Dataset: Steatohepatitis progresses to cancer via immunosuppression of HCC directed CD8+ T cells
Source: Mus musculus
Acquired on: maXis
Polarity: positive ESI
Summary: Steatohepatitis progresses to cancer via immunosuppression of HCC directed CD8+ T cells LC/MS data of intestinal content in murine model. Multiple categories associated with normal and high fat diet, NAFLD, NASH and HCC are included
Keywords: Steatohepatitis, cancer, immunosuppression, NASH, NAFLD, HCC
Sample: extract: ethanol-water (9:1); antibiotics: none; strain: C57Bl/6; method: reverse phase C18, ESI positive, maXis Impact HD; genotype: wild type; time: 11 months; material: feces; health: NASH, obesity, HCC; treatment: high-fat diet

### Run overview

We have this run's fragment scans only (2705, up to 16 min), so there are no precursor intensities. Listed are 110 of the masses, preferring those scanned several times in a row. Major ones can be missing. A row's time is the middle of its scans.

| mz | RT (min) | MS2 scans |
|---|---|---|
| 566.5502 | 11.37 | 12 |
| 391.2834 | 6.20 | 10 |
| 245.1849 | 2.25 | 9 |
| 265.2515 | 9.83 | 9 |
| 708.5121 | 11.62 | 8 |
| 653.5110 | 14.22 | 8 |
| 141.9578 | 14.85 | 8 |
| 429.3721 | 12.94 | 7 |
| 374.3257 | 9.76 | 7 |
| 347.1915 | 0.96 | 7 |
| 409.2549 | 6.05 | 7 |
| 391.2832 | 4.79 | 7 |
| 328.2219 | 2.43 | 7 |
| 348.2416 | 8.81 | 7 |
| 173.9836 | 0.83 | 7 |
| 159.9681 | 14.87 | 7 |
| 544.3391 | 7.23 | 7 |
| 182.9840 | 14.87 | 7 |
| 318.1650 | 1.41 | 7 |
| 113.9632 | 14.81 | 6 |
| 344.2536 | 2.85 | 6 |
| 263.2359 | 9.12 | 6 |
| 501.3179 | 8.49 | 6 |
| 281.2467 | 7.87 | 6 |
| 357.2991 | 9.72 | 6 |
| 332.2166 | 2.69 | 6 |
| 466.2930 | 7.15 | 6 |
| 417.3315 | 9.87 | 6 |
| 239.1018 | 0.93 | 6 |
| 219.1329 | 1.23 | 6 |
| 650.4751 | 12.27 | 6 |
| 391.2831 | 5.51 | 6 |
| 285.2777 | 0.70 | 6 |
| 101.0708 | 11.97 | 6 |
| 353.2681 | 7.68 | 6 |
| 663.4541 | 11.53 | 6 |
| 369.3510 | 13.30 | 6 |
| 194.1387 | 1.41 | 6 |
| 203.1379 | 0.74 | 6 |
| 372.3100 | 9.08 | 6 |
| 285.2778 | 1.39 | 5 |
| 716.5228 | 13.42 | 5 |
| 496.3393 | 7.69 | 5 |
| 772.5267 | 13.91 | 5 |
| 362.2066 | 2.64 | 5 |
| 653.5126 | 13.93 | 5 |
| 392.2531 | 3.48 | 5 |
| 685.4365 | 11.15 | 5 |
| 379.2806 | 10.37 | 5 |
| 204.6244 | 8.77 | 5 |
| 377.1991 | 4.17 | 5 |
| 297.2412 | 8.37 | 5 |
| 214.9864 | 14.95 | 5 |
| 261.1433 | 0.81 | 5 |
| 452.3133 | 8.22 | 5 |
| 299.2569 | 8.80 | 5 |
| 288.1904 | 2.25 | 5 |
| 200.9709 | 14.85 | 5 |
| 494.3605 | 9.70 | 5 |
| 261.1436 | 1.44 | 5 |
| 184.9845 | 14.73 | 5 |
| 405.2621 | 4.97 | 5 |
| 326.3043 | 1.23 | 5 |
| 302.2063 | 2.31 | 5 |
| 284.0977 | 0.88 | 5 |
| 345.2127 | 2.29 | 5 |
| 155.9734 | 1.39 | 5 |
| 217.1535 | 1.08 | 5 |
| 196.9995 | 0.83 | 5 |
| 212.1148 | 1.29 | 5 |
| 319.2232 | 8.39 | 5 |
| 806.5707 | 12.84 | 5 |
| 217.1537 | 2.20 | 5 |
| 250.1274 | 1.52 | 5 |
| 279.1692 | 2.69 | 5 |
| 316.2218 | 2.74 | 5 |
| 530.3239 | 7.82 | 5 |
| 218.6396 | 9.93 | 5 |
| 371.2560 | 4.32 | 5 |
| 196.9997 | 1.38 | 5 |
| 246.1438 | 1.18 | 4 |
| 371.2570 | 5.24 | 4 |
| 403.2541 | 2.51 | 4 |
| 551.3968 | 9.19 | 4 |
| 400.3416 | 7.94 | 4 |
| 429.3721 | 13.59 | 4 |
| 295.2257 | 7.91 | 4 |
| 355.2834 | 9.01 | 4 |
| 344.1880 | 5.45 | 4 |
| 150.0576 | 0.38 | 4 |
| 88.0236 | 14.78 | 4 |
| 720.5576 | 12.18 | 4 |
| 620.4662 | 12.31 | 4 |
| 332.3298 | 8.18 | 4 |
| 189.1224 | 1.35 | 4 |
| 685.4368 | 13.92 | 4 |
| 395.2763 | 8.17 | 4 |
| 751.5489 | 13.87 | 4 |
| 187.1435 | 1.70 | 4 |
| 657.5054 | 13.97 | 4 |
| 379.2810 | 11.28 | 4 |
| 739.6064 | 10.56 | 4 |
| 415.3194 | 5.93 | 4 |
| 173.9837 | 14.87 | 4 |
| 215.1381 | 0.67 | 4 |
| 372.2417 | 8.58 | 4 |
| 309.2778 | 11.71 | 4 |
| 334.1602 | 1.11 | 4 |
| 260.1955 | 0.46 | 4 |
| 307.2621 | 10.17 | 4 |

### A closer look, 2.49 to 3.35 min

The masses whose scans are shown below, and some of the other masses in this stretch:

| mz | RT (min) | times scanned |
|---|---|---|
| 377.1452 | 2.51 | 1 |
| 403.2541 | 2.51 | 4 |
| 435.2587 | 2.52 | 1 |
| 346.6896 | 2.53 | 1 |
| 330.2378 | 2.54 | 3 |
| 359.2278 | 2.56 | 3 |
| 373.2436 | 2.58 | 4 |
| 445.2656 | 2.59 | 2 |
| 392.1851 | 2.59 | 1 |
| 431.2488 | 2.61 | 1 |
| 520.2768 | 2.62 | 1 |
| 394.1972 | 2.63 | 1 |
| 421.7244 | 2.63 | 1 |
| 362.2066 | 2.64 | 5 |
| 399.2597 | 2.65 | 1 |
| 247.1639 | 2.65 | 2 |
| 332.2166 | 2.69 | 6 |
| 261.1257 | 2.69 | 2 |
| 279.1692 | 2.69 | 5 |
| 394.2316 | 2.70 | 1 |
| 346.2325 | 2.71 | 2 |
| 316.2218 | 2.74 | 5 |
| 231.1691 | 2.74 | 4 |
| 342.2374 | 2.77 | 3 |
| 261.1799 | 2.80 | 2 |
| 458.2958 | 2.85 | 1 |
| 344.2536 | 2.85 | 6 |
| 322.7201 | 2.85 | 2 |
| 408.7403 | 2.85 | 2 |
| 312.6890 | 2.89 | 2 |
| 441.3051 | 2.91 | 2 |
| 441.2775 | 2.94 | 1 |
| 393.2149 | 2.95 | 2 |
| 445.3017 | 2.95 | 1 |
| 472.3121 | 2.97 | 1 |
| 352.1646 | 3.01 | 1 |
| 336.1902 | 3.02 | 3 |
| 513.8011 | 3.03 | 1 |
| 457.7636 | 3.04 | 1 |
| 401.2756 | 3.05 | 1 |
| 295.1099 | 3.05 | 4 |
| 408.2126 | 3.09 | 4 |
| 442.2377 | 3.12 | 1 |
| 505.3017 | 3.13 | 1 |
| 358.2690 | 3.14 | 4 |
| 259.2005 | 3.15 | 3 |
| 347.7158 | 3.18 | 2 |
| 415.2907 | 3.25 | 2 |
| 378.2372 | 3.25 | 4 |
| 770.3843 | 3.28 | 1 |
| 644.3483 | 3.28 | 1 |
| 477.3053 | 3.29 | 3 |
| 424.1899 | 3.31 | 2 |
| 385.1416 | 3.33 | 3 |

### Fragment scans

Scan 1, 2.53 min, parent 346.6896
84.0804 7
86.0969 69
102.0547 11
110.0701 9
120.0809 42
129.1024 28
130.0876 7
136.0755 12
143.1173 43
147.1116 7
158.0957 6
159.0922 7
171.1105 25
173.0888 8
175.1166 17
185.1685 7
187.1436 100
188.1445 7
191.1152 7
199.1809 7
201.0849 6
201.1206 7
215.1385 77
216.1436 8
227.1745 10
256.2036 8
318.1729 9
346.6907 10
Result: Small ions: 120.0809 C8H10N+, 102.0547 C4H8NO2+, 86.0969 C5H12N+, 84.0804 C5H10N+. Often a marker: 120.0809 (phenylalanine immonium), 86.0969 (leucine or isoleucine immonium); isomers are possible. No formula scored well. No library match.

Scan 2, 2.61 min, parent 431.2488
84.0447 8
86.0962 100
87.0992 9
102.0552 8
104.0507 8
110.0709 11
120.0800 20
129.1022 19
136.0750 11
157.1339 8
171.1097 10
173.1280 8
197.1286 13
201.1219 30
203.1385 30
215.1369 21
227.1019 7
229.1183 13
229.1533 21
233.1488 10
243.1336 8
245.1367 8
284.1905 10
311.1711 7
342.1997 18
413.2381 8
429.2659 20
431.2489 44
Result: Likely formula C19H34N4O7 ([M+H]+, ion C19H35N4O7+).
Annotated peaks: m/z 431.2489 precursor; m/z 413.2381 C19H33N4O6+ (loss of H2O); m/z 342.1997 C16H28N3O5+ (loss of C3H7NO2); m/z 311.1711 C14H23N4O4+; m/z 245.1367 C12H21O5+; m/z 243.1336 C11H19N2O4+; m/z 233.1488 C10H21N2O4+; m/z 229.1533 C11H21N2O3+; m/z 229.1183 C10H17N2O4+; m/z 227.1019 C10H15N2O4+; m/z 215.1369 C10H19N2O3+; m/z 203.1385 C9H19N2O3+; m/z 201.1219 C9H17N2O3+; m/z 197.1286 C10H17N2O2+; m/z 173.1280 C8H17N2O2+; m/z 157.1339 C8H17N2O+; m/z 136.0750 C8H10NO+; m/z 129.1022 C6H13N2O+; m/z 120.0800 C8H10N+; m/z 110.0709 C5H8N3+; m/z 102.0552 C4H8NO2+; m/z 86.0962 C5H12N+; m/z 84.0447 C4H6NO+

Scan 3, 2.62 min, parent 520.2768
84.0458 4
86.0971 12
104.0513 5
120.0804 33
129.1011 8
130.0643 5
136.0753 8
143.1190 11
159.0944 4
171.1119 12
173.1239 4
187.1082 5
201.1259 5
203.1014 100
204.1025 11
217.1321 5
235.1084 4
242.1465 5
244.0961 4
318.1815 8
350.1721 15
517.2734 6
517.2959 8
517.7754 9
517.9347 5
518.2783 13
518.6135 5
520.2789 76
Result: Likely formula C25H37N5O7 ([M+H]+, ion C25H38N5O7+). Likely class: Polypeptides.
Annotated peaks: m/z 520.2789 precursor; m/z 318.1815 C17H24N3O3+; m/z 244.0961 C14H14NO3+; m/z 242.1465 C6H20N5O5+; m/z 235.1084 C12H15N2O3+; m/z 217.1321 C13H17N2O+; m/z 203.1014 C8H15N2O4+; m/z 201.1259 C14H17O+; m/z 187.1082 C8H15N2O3+; m/z 171.1119 C8H15N2O2+; m/z 136.0753 C8H10NO+; m/z 130.0643 C9H8N+; m/z 129.1011 C6H13N2O+; m/z 120.0804 C8H10N+; m/z 86.0971 C5H12N+

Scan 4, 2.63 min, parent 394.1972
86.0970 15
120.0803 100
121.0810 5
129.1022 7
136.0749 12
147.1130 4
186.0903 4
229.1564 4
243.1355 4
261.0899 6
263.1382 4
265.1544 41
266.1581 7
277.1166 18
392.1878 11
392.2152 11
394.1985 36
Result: Likely formula C19H27N3O6 ([M+H]+, ion C19H28N3O6+).
Ranked candidates for C19H27N3O6 [M+H]+: CC(C)C(NC(=O)C(Cc1ccccc1)NC(=O)CCC(N)C(=O)O)C(=O)O (in silico) (0.10); something else (0.90)
Annotated peaks: m/z 394.1985 precursor; m/z 277.1166 C14H17N2O4+; m/z 265.1544 C14H21N2O3+; m/z 263.1382 C14H19N2O3+; m/z 261.0899 C18H13O2+; m/z 186.0903 C12H12NO+; m/z 147.1130 C6H15N2O2+; m/z 136.0749 C8H10NO+; m/z 129.1022 C6H13N2O+; m/z 120.0803 C8H10N+; m/z 86.0970 C5H12N+

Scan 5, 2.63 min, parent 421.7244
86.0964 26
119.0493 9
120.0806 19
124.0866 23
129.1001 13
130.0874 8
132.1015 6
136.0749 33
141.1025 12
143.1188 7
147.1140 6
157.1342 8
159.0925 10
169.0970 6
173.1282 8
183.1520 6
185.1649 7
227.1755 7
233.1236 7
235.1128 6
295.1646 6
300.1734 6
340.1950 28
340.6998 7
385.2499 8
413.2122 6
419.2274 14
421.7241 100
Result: Small ions: 157.1342 C8H17N2O+, 141.1025 C7H13N2O+, 120.0806 C8H10N+, 86.0964 C5H12N+. Often a marker: 120.0806 (phenylalanine immonium), 86.0964 (leucine or isoleucine immonium); isomers are possible. No formula scored well. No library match.

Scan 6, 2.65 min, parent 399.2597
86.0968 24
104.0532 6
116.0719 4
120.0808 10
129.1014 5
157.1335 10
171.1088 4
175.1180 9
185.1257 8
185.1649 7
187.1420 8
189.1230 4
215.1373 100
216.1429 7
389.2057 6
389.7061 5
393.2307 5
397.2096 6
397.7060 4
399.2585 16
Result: Likely formula C19H34N4O5 ([M+H]+, ion C19H35N4O5+). Likely class: Polypeptides.
Ranked candidates for C19H34N4O5 [M+H]+: CCC(C)C(N)C(=O)NC(C)C(=O)NC(C(=O)N1CCCC1C(=O)O)C(C)C (0.09); CCC(C)C(NC(=O)C(C)N)C(=O)N1CCCC1C(=O)NC(C(=O)O)C(C)C (in silico) (0.04); something else (0.87)
Annotated peaks: m/z 399.2585 precursor; m/z 215.1373 C10H19N2O3+; m/z 189.1230 C8H17N2O3+; m/z 185.1649 C10H21N2O+; m/z 175.1180 C6H15N4O2+; m/z 157.1335 C8H17N2O+; m/z 129.1014 C6H13N2O+; m/z 120.0808 C8H10N+; m/z 86.0968 C5H12N+

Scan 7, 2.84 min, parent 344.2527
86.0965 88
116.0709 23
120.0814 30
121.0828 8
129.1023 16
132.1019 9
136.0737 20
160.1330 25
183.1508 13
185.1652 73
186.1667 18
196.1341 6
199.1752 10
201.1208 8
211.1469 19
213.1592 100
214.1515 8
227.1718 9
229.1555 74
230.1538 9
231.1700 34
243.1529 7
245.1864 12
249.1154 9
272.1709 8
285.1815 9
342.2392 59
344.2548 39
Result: Likely formula C17H33N3O4 ([M+H]+, ion C17H34N3O4+).
Annotated peaks: m/z 344.2548 precursor; m/z 285.1815 C14H25N2O4+ (loss of C3H9N); m/z 245.1864 C12H25N2O3+ (loss of C5H9NO); m/z 231.1700 C11H23N2O3+; m/z 230.1538 C15H20NO+; m/z 229.1555 C11H21N2O3+; m/z 213.1592 C11H21N2O2+; m/z 211.1469 C16H19+; m/z 196.1341 C11H18NO2+; m/z 185.1652 C10H21N2O+; m/z 160.1330 C8H18NO2+; m/z 132.1019 C6H14NO2+; m/z 129.1023 C6H13N2O+; m/z 120.0814 C8H10N+; m/z 116.0709 C5H10NO2+; m/z 86.0965 C5H12N+

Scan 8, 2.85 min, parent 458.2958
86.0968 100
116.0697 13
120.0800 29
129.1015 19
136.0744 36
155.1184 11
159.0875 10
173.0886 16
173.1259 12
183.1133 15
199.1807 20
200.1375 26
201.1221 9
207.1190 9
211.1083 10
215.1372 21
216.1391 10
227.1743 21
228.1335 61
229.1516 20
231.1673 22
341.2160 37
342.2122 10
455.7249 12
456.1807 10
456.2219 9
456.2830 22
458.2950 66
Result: Ion formula probably C21H40N5O6+.
Annotated peaks: m/z 458.2950 precursor; m/z 342.2122 C15H28N5O4+; m/z 341.2160 C16H29N4O4+; m/z 228.1335 C10H18N3O3+; m/z 227.1743 C12H23N2O2+; m/z 211.1083 C10H15N2O3+; m/z 201.1221 C9H17N2O3+; m/z 200.1375 C9H18N3O2+; m/z 199.1807 C11H23N2O+; m/z 183.1133 C9H15N2O2+; m/z 159.0875 C5H11N4O2+; m/z 155.1184 C8H15N2O+; m/z 136.0744 C8H10NO+; m/z 129.1015 C6H13N2O+; m/z 120.0800 C8H10N+; m/z 116.0697 C5H10NO2+; m/z 86.0968 C5H12N+

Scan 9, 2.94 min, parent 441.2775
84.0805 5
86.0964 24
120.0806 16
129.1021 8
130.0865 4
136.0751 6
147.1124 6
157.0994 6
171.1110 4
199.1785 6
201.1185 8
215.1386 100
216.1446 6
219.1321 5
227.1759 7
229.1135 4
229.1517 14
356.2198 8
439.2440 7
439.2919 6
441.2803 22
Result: Small ions: 120.0806 C8H10N+, 86.0964 C5H12N+, 84.0805 C5H10N+. Often a marker: 120.0806 (phenylalanine immonium), 86.0964 (leucine or isoleucine immonium); isomers are possible. No formula scored well. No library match.

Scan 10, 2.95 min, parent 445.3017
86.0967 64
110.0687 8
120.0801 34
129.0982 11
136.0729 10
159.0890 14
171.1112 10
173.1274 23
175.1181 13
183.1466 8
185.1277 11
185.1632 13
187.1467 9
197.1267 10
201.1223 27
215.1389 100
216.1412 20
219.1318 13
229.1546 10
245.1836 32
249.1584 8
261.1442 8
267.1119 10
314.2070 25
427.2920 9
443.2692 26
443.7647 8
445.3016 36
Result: Small ions: 120.0801 C8H10N+, 86.0967 C5H12N+. Often a marker: 120.0801 (phenylalanine immonium), 86.0967 (leucine or isoleucine immonium); isomers are possible. Candidate ion formulas, none certain: C21H41N4O6+, score 0.23. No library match.

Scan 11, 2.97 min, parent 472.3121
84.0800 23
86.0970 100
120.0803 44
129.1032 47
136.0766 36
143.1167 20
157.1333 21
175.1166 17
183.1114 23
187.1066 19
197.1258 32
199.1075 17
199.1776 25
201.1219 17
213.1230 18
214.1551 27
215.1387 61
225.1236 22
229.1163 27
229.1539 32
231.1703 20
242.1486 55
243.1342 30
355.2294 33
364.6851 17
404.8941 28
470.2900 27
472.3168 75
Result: Small ions: 120.0803 C8H10N+, 86.0970 C5H12N+, 84.0800 C5H10N+. Often a marker: 120.0803 (phenylalanine immonium), 86.0970 (leucine or isoleucine immonium), 84.0800 (lysine or pipecolate immonium); isomers are possible. No formula scored well. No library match.

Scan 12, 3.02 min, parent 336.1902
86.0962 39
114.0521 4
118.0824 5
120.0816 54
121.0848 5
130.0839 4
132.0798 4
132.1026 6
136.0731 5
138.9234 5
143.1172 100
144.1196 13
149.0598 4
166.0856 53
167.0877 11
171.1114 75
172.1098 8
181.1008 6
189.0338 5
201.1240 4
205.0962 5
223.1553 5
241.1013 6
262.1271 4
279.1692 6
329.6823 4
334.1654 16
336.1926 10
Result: Likely formula C17H25N3O4 ([M+H]+, ion C17H26N3O4+).
Ranked candidates for C17H25N3O4 [M+H]+: Gly-Leu-Phe, CC(C)CC(NC(=O)CN)C(=O)NC(Cc1ccccc1)C(=O)O (0.30); Gly-Ile-Phe, CCC(C)C(NC(=O)CN)C(=O)NC(Cc1ccccc1)C(=O)O (0.07); something else (0.63)
Annotated peaks: m/z 336.1926 precursor; m/z 279.1692 C15H23N2O3+ (loss of C2H3NO); m/z 205.0962 C11H13N2O2+; m/z 201.1240 C9H17N2O3+; m/z 181.1008 C14H13+; m/z 171.1114 C8H15N2O2+; m/z 166.0856 C9H12NO2+; m/z 149.0598 C9H9O2+; m/z 143.1172 C7H15N2O+; m/z 132.1026 C6H14NO2+; m/z 132.0798 C9H10N+; m/z 120.0816 C8H10N+; m/z 86.0962 C5H12N+

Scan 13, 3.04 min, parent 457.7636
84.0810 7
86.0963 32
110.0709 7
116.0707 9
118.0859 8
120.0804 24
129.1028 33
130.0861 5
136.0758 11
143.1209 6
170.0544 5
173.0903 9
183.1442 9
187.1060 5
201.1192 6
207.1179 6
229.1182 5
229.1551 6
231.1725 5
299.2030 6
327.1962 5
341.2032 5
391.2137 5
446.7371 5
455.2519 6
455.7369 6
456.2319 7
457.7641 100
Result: Small ions: 170.0544 C6H8N3O3+, 129.1028 C6H13N2O+, 120.0804 C8H10N+, 118.0859 C5H12NO2+, 116.0707 C5H10NO2+, 86.0963 C5H12N+, 84.0810 C5H10N+. Often a marker: 120.0804 (phenylalanine immonium), 86.0963 (leucine or isoleucine immonium), 84.0810 (lysine or pipecolate immonium); isomers are possible. No formula scored well. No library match.

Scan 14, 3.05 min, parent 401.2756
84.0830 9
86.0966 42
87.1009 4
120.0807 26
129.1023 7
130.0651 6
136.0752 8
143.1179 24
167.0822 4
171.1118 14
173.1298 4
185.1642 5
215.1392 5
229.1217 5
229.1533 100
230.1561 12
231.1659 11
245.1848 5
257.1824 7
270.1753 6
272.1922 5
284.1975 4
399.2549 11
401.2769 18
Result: Likely formula C19H36N4O5 ([M+H]+, ion C19H37N4O5+).
Annotated peaks: m/z 401.2769 precursor; m/z 245.1848 C12H25N2O3+; m/z 229.1533 C11H21N2O3+; m/z 215.1392 C10H19N2O3+; m/z 185.1642 C10H21N2O+; m/z 171.1118 C8H15N2O2+; m/z 167.0822 C8H11N2O2+; m/z 143.1179 C7H15N2O+; m/z 136.0752 C8H10NO+; m/z 130.0651 C9H8N+; m/z 129.1023 C6H13N2O+; m/z 120.0807 C8H10N+; m/z 86.0966 C5H12N+

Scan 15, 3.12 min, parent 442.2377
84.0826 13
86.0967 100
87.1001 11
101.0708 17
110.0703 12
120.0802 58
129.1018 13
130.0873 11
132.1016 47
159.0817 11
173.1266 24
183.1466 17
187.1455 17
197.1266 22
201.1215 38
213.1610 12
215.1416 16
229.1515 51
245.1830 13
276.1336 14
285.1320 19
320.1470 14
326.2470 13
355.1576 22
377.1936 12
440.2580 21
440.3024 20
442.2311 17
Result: Small ions: 120.0802 C8H10N+, 101.0708 C4H9N2O+, 86.0967 C5H12N+. Often a marker: 120.0802 (phenylalanine immonium), 86.0967 (leucine or isoleucine immonium); isomers are possible. No formula scored well. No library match.

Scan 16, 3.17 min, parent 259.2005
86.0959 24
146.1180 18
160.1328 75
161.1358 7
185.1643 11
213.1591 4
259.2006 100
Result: Likely formula C13H26N2O3 ([M+H]+, ion C13H27N2O3+). Likely class: Carboxylic acids and derivatives.
Annotated peaks: m/z 259.2006 precursor; m/z 213.1591 C11H21N2O2+ (loss of C2H6O); m/z 185.1643 C10H21N2O+ (loss of C3H6O2); m/z 160.1328 C8H18NO2+ (loss of C5H9NO); m/z 146.1180 C7H16NO2+; m/z 86.0959 C5H12N+

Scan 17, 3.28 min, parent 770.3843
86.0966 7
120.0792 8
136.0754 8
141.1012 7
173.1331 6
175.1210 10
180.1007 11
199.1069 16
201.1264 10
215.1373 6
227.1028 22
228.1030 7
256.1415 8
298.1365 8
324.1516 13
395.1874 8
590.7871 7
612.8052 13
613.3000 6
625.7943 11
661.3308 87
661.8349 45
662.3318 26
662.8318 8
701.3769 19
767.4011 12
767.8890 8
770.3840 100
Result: Small ions: 173.1331 C13H17+, 86.0966 C5H12N+. No formula scored well. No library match.

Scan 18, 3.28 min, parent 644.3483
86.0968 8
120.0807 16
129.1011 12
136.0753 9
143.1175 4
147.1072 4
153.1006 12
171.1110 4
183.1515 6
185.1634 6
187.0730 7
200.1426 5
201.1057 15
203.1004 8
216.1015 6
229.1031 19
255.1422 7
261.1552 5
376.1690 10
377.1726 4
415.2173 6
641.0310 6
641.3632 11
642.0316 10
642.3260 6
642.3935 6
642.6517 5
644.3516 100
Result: Small ions: 120.0807 C8H10N+, 86.0968 C5H12N+. Often a marker: 120.0807 (phenylalanine immonium), 86.0968 (leucine or isoleucine immonium); isomers are possible. No formula scored well. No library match.

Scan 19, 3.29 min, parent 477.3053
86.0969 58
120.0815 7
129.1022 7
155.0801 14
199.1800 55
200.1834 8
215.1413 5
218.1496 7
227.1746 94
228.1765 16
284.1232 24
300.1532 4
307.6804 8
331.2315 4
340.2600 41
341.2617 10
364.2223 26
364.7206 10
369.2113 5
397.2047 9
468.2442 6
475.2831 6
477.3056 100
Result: Small ions: 120.0815 C8H10N+, 86.0969 C5H12N+. Often a marker: 86.0969 (leucine or isoleucine immonium); isomers are possible. No formula scored well. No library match.

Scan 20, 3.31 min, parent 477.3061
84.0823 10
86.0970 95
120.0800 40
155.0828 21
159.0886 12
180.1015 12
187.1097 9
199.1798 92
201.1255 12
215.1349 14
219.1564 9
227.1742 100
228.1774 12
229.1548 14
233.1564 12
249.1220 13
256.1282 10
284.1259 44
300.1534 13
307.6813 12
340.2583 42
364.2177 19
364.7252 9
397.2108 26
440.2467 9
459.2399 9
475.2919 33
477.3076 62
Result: Small ions: 120.0800 C8H10N+, 86.0970 C5H12N+. Often a marker: 120.0800 (phenylalanine immonium), 86.0970 (leucine or isoleucine immonium); isomers are possible. No formula scored well. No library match.

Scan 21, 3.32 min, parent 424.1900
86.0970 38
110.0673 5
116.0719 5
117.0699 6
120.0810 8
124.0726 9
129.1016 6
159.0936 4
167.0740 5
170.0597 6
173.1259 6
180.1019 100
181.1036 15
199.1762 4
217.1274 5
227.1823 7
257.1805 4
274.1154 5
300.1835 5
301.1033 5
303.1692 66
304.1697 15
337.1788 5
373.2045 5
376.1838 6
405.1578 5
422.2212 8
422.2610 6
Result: Small ions: 120.0810 C8H10N+, 117.0699 C9H9+, 86.0970 C5H12N+. Often a marker: 86.0970 (leucine or isoleucine immonium); isomers are possible. No formula scored well. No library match.

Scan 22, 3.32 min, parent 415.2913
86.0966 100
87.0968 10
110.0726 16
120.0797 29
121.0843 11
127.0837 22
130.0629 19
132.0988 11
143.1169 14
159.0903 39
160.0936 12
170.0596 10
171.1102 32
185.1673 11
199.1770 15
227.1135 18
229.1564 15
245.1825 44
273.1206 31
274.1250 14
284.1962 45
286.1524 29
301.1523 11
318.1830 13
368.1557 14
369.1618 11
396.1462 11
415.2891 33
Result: Ion formula probably C20H39N4O5+. This scan alone may not settle the call.
Annotated peaks: m/z 415.2891 precursor; m/z 286.1524 C13H22N2O5+•; m/z 284.1962 C14H26N3O3+; m/z 273.1206 C10H17N4O5+; m/z 227.1135 C9H15N4O3+; m/z 170.0596 C11H8NO+; m/z 159.0903 C10H11N2+; m/z 143.1169 C7H15N2O+; m/z 120.0797 C8H10N+; m/z 86.0966 C5H12N+

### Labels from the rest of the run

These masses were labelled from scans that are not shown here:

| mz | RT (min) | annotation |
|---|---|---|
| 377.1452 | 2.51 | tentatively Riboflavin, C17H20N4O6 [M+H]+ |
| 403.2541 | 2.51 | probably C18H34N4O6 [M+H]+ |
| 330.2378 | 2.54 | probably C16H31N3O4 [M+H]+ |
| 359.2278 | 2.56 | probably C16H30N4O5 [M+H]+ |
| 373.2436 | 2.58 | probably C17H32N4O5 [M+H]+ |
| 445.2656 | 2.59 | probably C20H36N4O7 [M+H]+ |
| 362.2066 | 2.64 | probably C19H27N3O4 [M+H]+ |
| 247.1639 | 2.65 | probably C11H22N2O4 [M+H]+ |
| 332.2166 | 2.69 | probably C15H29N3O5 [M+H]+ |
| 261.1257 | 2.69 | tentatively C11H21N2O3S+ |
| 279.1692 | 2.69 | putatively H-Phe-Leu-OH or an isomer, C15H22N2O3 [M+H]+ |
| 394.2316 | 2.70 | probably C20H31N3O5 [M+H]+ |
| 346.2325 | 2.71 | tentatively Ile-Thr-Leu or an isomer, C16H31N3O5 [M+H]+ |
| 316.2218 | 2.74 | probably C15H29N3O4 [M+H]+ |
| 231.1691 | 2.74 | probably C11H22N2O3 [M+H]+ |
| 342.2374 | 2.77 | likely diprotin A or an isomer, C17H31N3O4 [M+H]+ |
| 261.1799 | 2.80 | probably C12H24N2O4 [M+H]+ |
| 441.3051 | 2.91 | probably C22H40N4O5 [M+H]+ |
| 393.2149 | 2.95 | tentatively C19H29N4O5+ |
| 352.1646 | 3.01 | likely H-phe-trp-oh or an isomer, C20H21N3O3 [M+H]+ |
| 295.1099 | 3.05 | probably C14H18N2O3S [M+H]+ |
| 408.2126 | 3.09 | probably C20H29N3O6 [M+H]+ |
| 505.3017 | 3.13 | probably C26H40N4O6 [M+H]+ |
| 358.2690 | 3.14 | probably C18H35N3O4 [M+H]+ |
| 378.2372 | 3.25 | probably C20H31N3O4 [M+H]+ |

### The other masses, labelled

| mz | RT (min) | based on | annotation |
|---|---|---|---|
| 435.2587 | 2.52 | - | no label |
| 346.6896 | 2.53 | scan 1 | no label |
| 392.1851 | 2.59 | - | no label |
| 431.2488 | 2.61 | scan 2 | probably C19H34N4O7 [M+H]+ |
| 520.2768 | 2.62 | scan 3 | probably C25H37N5O7 [M+H]+ |
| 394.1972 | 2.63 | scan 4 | probably C19H27N3O6 [M+H]+ |
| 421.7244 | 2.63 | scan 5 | no label |
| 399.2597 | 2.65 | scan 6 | probably C19H34N4O5 [M+H]+ |
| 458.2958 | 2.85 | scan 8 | tentatively C21H40N5O6+ |
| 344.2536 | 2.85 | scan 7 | probably C17H33N3O4 [M+H]+ |
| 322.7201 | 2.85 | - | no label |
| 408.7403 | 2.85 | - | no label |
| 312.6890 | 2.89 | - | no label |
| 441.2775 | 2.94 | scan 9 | no label |
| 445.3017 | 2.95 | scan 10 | no label |
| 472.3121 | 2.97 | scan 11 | no label |
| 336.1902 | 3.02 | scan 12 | probably C17H25N3O4 [M+H]+ |
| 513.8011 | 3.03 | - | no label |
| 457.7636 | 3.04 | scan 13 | no label |
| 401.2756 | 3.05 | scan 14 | probably C19H36N4O5 [M+H]+ |
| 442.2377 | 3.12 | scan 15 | no label |
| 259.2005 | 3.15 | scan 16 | probably C13H26N2O3 [M+H]+ |
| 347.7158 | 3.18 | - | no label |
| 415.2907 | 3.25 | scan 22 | tentatively C20H39N4O5+ |
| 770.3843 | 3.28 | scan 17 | no label |
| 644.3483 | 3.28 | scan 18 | no label |
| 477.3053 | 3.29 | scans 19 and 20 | no label |
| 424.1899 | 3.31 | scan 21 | no label |
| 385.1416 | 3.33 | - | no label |